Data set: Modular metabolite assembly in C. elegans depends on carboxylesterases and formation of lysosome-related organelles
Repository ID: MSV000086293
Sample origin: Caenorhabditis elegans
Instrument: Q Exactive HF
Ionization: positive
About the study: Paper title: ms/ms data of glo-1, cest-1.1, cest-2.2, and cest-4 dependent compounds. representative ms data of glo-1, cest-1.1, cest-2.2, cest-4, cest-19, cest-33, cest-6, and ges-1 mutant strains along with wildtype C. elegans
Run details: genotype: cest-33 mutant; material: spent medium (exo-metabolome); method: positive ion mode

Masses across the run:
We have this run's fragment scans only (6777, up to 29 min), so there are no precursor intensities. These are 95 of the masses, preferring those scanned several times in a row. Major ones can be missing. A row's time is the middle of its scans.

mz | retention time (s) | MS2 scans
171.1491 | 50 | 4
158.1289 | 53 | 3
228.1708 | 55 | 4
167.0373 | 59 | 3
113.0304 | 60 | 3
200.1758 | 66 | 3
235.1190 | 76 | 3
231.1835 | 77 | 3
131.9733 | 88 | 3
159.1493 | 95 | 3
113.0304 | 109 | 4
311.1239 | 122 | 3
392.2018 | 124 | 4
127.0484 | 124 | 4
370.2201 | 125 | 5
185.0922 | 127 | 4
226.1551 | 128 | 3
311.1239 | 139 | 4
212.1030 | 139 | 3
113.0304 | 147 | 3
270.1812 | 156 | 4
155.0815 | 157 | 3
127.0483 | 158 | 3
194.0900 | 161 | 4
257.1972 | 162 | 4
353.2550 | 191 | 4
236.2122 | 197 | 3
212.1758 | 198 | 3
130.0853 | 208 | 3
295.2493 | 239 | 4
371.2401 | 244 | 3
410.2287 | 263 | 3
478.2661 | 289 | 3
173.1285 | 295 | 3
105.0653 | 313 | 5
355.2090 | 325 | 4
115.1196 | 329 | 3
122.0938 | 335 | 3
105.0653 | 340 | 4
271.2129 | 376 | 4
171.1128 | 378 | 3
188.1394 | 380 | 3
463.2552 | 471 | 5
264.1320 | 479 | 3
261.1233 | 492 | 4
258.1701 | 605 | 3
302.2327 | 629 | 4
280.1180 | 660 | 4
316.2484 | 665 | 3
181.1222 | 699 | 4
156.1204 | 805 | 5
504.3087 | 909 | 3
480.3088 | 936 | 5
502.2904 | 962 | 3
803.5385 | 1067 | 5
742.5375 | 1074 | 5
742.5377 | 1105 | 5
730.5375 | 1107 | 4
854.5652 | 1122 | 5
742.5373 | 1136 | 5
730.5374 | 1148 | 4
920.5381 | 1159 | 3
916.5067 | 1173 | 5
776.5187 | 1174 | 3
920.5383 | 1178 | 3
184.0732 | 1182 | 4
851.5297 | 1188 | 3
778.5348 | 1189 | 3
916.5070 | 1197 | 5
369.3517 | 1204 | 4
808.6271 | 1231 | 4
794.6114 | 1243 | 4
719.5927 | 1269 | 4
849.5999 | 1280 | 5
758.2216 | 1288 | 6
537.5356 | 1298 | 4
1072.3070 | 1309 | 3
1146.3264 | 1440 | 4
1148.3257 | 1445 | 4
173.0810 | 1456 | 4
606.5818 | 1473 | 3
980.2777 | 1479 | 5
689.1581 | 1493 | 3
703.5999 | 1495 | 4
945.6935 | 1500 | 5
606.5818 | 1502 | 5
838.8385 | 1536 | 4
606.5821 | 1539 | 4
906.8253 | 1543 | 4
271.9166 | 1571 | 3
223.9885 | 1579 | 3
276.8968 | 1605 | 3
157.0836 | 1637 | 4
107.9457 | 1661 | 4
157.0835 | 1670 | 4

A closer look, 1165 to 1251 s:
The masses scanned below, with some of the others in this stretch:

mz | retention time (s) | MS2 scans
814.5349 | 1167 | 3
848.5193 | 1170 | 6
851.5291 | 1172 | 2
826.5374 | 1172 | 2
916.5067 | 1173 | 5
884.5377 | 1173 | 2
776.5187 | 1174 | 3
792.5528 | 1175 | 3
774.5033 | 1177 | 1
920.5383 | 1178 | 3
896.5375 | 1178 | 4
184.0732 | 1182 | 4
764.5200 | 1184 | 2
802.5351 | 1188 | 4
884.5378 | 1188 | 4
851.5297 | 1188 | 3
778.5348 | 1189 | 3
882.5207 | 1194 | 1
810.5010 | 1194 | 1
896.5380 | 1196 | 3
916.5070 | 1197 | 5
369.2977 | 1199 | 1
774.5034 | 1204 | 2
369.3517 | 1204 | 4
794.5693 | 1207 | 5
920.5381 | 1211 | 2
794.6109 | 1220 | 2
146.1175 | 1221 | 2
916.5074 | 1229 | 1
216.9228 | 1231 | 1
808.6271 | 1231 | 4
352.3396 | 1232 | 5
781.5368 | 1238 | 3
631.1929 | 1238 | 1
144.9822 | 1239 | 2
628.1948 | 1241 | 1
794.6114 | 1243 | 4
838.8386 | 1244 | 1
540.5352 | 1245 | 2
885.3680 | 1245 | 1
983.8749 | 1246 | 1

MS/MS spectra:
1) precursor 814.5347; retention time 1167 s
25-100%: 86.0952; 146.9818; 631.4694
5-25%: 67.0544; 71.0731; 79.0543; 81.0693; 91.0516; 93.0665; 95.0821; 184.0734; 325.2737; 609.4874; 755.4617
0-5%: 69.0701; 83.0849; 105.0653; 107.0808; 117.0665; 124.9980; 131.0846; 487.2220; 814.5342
Likely formula C45H78NO8P ([M+Na]+, ion C45H78NNaO8P+). Estimated probability 0.88. Class: Glycerophospholipids.
Assigned peaks:
814.5342 C45H78NNaO8P+ (precursor)
755.4617 C42H69NaO8P+
631.4694 C42H63O4+
146.9818 C2H5NaO4P+
86.0952 C5H12N+
81.0693 C6H9+
79.0543 C6H7+
69.0701 C5H9+
67.0544 C5H7+

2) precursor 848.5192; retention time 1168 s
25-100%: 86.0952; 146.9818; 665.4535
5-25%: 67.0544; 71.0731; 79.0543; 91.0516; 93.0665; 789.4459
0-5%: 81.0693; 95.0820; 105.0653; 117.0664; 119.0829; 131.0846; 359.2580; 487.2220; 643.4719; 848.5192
Likely formula C48H76NO8P ([M+Na]+, ion C48H76NNaO8P+). Estimated probability 0.96. Class: Glycerophospholipids.
Assigned peaks:
848.5192 C48H76NNaO8P+ (precursor)
789.4459 C45H67NaO8P+
146.9818 C2H5NaO4P+
86.0952 C5H12N+
79.0543 C6H7+
67.0544 C5H7+

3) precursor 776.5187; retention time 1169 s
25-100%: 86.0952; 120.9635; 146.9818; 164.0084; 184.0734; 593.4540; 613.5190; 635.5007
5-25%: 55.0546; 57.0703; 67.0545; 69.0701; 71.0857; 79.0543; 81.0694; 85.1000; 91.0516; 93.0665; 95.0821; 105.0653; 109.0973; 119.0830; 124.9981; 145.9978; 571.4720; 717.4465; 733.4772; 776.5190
Tentative composition C42H76NNaO8P+. This ion alone may not settle the call. Estimated probability 0.81.
Assigned peaks:
776.5190 C42H76NNaO8P+ (precursor)
733.4772 C40H71NaO8P+
593.4540 C39H61O4+
164.0084 C2H8NNaO4P+
146.9818 C2H5NaO4P+
145.9978 C2H6NNaO3P+
86.0952 C5H12N+
85.1000 C6H13+
81.0694 C6H9+
79.0543 C6H7+
71.0857 C5H11+
69.0701 C5H9+
67.0545 C5H7+
57.0703 C4H9+
55.0546 C4H7+

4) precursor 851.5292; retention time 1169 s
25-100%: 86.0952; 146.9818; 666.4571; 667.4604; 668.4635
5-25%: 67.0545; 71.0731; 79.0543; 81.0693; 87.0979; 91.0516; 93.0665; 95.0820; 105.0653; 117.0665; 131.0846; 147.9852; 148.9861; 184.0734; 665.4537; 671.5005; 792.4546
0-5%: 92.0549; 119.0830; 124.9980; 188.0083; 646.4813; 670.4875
Low-mass fragments fit 131.0846 C10H11+, 105.0653 C3H9N2O2+, 81.0693 C6H9+, 79.0543 C6H7+, 67.0545 C5H7+.

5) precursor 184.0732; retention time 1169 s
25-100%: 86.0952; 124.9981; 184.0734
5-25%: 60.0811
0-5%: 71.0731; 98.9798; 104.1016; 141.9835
Tentative composition C5H15NO4P+. The call may need more than this one scan. Estimated probability 0.84.
Assigned peaks:
184.0734 C5H15NO4P+ (precursor)
86.0952 C5H12N+
60.0811 C3H10N+

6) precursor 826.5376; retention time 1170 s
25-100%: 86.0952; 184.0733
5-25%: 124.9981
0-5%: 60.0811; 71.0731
Tentative composition C46H78NNaO8P+. Estimated probability 0.90. Class: Glycerophospholipids. This ion alone may not settle the call.
Assigned peaks:
86.0952 C5H12N+
60.0811 C3H10N+

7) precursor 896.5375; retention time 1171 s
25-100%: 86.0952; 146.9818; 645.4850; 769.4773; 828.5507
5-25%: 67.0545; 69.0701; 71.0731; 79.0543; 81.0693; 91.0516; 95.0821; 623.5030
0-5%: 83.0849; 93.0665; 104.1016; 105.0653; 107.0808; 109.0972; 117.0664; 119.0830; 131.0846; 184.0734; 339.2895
Low-mass fragments fit 81.0693 C6H9+, 79.0543 C6H7+, 69.0701 C5H9+, 67.0545 C5H7+.

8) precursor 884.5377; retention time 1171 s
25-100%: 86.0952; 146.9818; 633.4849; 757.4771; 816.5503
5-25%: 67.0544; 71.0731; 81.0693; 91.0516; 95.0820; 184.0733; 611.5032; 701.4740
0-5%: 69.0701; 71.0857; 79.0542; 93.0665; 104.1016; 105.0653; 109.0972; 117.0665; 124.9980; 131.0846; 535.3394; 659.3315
Low-mass fragments fit 81.0693 C6H9+, 67.0544 C5H7+.

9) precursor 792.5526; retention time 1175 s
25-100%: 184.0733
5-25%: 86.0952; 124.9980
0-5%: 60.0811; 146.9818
Tentative composition C45H79NO8P+.
Assigned peaks:
184.0733 C5H15NO4P+
86.0952 C5H12N+
60.0811 C3H10N+

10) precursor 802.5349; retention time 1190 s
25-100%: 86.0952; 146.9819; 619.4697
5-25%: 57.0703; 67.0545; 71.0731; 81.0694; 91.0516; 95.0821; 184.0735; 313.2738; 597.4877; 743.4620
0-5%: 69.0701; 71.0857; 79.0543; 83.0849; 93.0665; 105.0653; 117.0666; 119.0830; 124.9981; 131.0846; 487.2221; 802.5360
[M+Na]+ of PC 36:5, C44H78NO8P. Estimated probability 0.91.
Assigned peaks:
802.5360 C44H78NNaO8P+ (precursor)
619.4697 C41H63O4+
146.9819 C2H5NaO4P+
86.0952 C5H12N+
81.0694 C6H9+
79.0543 C6H7+
71.0857 C5H11+
67.0545 C5H7+
57.0703 C4H9+

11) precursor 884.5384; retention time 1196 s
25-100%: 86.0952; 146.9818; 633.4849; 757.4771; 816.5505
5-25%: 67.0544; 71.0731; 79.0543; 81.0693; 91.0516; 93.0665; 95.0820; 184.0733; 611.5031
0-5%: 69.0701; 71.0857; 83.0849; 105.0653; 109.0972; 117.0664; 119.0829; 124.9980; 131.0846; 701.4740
Low-mass fragments fit 81.0693 C6H9+, 79.0543 C6H7+, 67.0544 C5H7+.

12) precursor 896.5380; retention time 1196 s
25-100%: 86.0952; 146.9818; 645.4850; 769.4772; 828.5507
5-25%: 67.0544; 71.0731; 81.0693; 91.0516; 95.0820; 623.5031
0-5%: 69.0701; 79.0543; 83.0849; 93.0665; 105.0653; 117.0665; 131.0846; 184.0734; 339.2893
Tentative composition C49H80NNaO10P+. This ion alone may not settle the call. Estimated probability 0.51.
Assigned peaks:
645.4850 C43H65O4+
146.9818 C2H5NaO4P+
86.0952 C5H12N+
81.0693 C6H9+
79.0543 C6H7+
69.0701 C5H9+
67.0544 C5H7+

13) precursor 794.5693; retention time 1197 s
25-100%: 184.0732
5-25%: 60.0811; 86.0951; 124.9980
Tentative composition C45H81NO8P+. Estimated probability 0.62.
Assigned peaks:
184.0732 C5H15NO4P+
86.0951 C5H12N+
60.0811 C3H10N+

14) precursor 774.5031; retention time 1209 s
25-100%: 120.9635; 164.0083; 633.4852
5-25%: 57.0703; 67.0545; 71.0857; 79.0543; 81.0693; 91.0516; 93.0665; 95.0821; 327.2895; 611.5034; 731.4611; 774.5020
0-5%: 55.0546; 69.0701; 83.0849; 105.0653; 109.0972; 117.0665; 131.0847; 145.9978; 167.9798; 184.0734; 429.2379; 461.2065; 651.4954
Likely formula C42H74NO8P ([M+Na]+, ion C42H74NNaO8P+). Estimated probability 0.90. Class: Glycerophospholipids.
Assigned peaks:
774.5020 C42H74NNaO8P+ (precursor)
731.4611 C40H69NaO8P+
164.0083 C2H8NNaO4P+
145.9978 C2H6NNaO3P+
81.0693 C6H9+
79.0543 C6H7+
71.0857 C5H11+
67.0545 C5H7+
57.0703 C4H9+

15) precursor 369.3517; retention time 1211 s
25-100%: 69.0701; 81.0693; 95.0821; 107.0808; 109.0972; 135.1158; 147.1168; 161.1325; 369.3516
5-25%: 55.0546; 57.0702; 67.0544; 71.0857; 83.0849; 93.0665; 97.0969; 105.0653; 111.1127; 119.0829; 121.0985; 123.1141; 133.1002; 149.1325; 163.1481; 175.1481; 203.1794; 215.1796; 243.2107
Ion formula C27H45+; adduct and structure open. Estimated probability 1.00. Class: Steroids and steroid derivatives.
Ranked candidates:
18% Cholestan-3-One, CC(C)CCCC(C)C1CCC2C3CCC4CC(=O)CCC4(C)C3CCC12C as [M+H-H2O]+
7% 5-beta-cholestan-3-beta,6-beta-diol, CC(C)CCCC(C)C1CCC2C3CC(O)C4CC(O)CCC4(C)C3CCC12C as [M+H-2H2O]+
6% 5beta-cholestane-3alpha,7alpha-diol, CC(C)CCCC(C)C1CCC2C3C(O)CC4CC(O)CCC4(C)C3CCC12C as [M+H-2H2O]+
6% 5alpha-Hydroxycholesterol, CC(C)CCCC(C)C1CCC2C3CCC4(O)CC(O)CCC4(C)C3CCC12C as [M+H-2H2O]+
5% CC(C)CCCC(C)C1CCC2C3CCC4CC(O)CC(O)C4(C)C3CCC12C as [M+H-2H2O]+
58% something else
Assigned peaks:
369.3516 C27H45+ (precursor)
243.2107 C18H27+
215.1796 C16H23+
203.1794 C15H23+
175.1481 C13H19+
163.1481 C12H19+
161.1325 C12H17+
149.1325 C11H17+
147.1168 C11H15+
135.1158 C10H15+
133.1002 C10H13+
83.0849 C6H11+
81.0693 C6H9+
71.0857 C5H11+
69.0701 C5H9+
67.0544 C5H7+
57.0702 C4H9+
55.0546 C4H7+

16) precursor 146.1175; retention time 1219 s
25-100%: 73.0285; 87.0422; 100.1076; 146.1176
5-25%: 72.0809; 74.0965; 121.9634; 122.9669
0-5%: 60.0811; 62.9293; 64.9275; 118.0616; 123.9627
Ion formula C7H16NO2+; adduct and structure open. Estimated probability 0.99.
Assigned peaks:
146.1176 C7H16NO2+ (precursor)
74.0965 C4H12N+
73.0285 C3H5O2+
72.0809 C4H10N+

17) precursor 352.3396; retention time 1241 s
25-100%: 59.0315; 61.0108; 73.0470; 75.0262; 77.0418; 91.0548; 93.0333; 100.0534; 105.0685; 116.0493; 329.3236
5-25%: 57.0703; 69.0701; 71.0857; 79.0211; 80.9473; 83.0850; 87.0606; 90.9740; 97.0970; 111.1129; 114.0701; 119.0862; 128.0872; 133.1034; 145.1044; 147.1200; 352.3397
Low-mass fragments fit 116.0493 C8H6N+, 93.0333 C6H5O+, 83.0850 C6H11+, 71.0857 C5H11+.

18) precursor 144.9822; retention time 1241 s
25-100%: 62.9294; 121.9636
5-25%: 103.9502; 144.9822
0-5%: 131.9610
Reads as inorganic or metal-containing ion. Estimated probability 0.80.

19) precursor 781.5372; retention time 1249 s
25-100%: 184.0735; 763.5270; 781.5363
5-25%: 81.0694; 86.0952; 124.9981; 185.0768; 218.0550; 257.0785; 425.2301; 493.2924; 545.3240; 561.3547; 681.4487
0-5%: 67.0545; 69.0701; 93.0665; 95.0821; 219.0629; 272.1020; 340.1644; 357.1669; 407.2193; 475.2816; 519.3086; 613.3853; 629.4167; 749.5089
Low-mass fragments fit 81.0694 C6H9+, 69.0701 C5H9+.

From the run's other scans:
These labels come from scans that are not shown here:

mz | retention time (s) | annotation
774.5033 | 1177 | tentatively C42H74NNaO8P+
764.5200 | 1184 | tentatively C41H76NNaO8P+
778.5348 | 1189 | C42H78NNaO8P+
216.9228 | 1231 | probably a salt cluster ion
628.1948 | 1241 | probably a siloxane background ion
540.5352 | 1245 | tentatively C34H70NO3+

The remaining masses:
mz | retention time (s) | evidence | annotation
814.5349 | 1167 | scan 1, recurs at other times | probably C45H78NO8P [M+Na]+ (perhaps background, or a peak's tail)
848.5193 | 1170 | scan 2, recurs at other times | probably C48H76NO8P [M+Na]+ (perhaps background, or a peak's tail)
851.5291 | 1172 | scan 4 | unassigned
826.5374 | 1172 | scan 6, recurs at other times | tentatively C46H78NNaO8P+ (perhaps background, or a peak's tail)
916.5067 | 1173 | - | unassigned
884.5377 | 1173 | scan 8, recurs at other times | unassigned (perhaps background, or a peak's tail)
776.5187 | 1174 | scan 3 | tentatively C42H76NNaO8P+
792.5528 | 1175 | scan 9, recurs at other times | tentatively C45H79NO8P+ (perhaps background, or a peak's tail)
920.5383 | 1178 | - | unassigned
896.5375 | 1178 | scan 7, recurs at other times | unassigned (perhaps background, or a peak's tail)
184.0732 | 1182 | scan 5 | tentatively C5H15NO4P+
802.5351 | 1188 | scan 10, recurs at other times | PC 36:5, C44H78NO8P [M+Na]+ (perhaps background, or a peak's tail)
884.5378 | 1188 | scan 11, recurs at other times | unassigned (perhaps background, or a peak's tail)
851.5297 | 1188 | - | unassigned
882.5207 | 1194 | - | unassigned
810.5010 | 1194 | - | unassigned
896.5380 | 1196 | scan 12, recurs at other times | tentatively C49H80NNaO10P+ (perhaps background, or a peak's tail)
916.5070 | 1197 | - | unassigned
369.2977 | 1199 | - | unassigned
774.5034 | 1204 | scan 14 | probably C42H74NO8P [M+Na]+
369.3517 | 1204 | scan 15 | C27H45+
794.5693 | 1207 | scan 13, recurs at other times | tentatively C45H81NO8P+ (perhaps background, or a peak's tail)
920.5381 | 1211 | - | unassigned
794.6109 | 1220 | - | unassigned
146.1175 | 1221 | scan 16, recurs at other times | C7H16NO2+ (perhaps background, or a peak's tail)
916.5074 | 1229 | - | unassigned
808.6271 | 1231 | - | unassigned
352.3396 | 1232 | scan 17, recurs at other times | unassigned (perhaps background, or a peak's tail)
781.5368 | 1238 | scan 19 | unassigned
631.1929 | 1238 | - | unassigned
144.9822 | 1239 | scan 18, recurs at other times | probably an inorganic or metal-containing ion (perhaps background, or a peak's tail)
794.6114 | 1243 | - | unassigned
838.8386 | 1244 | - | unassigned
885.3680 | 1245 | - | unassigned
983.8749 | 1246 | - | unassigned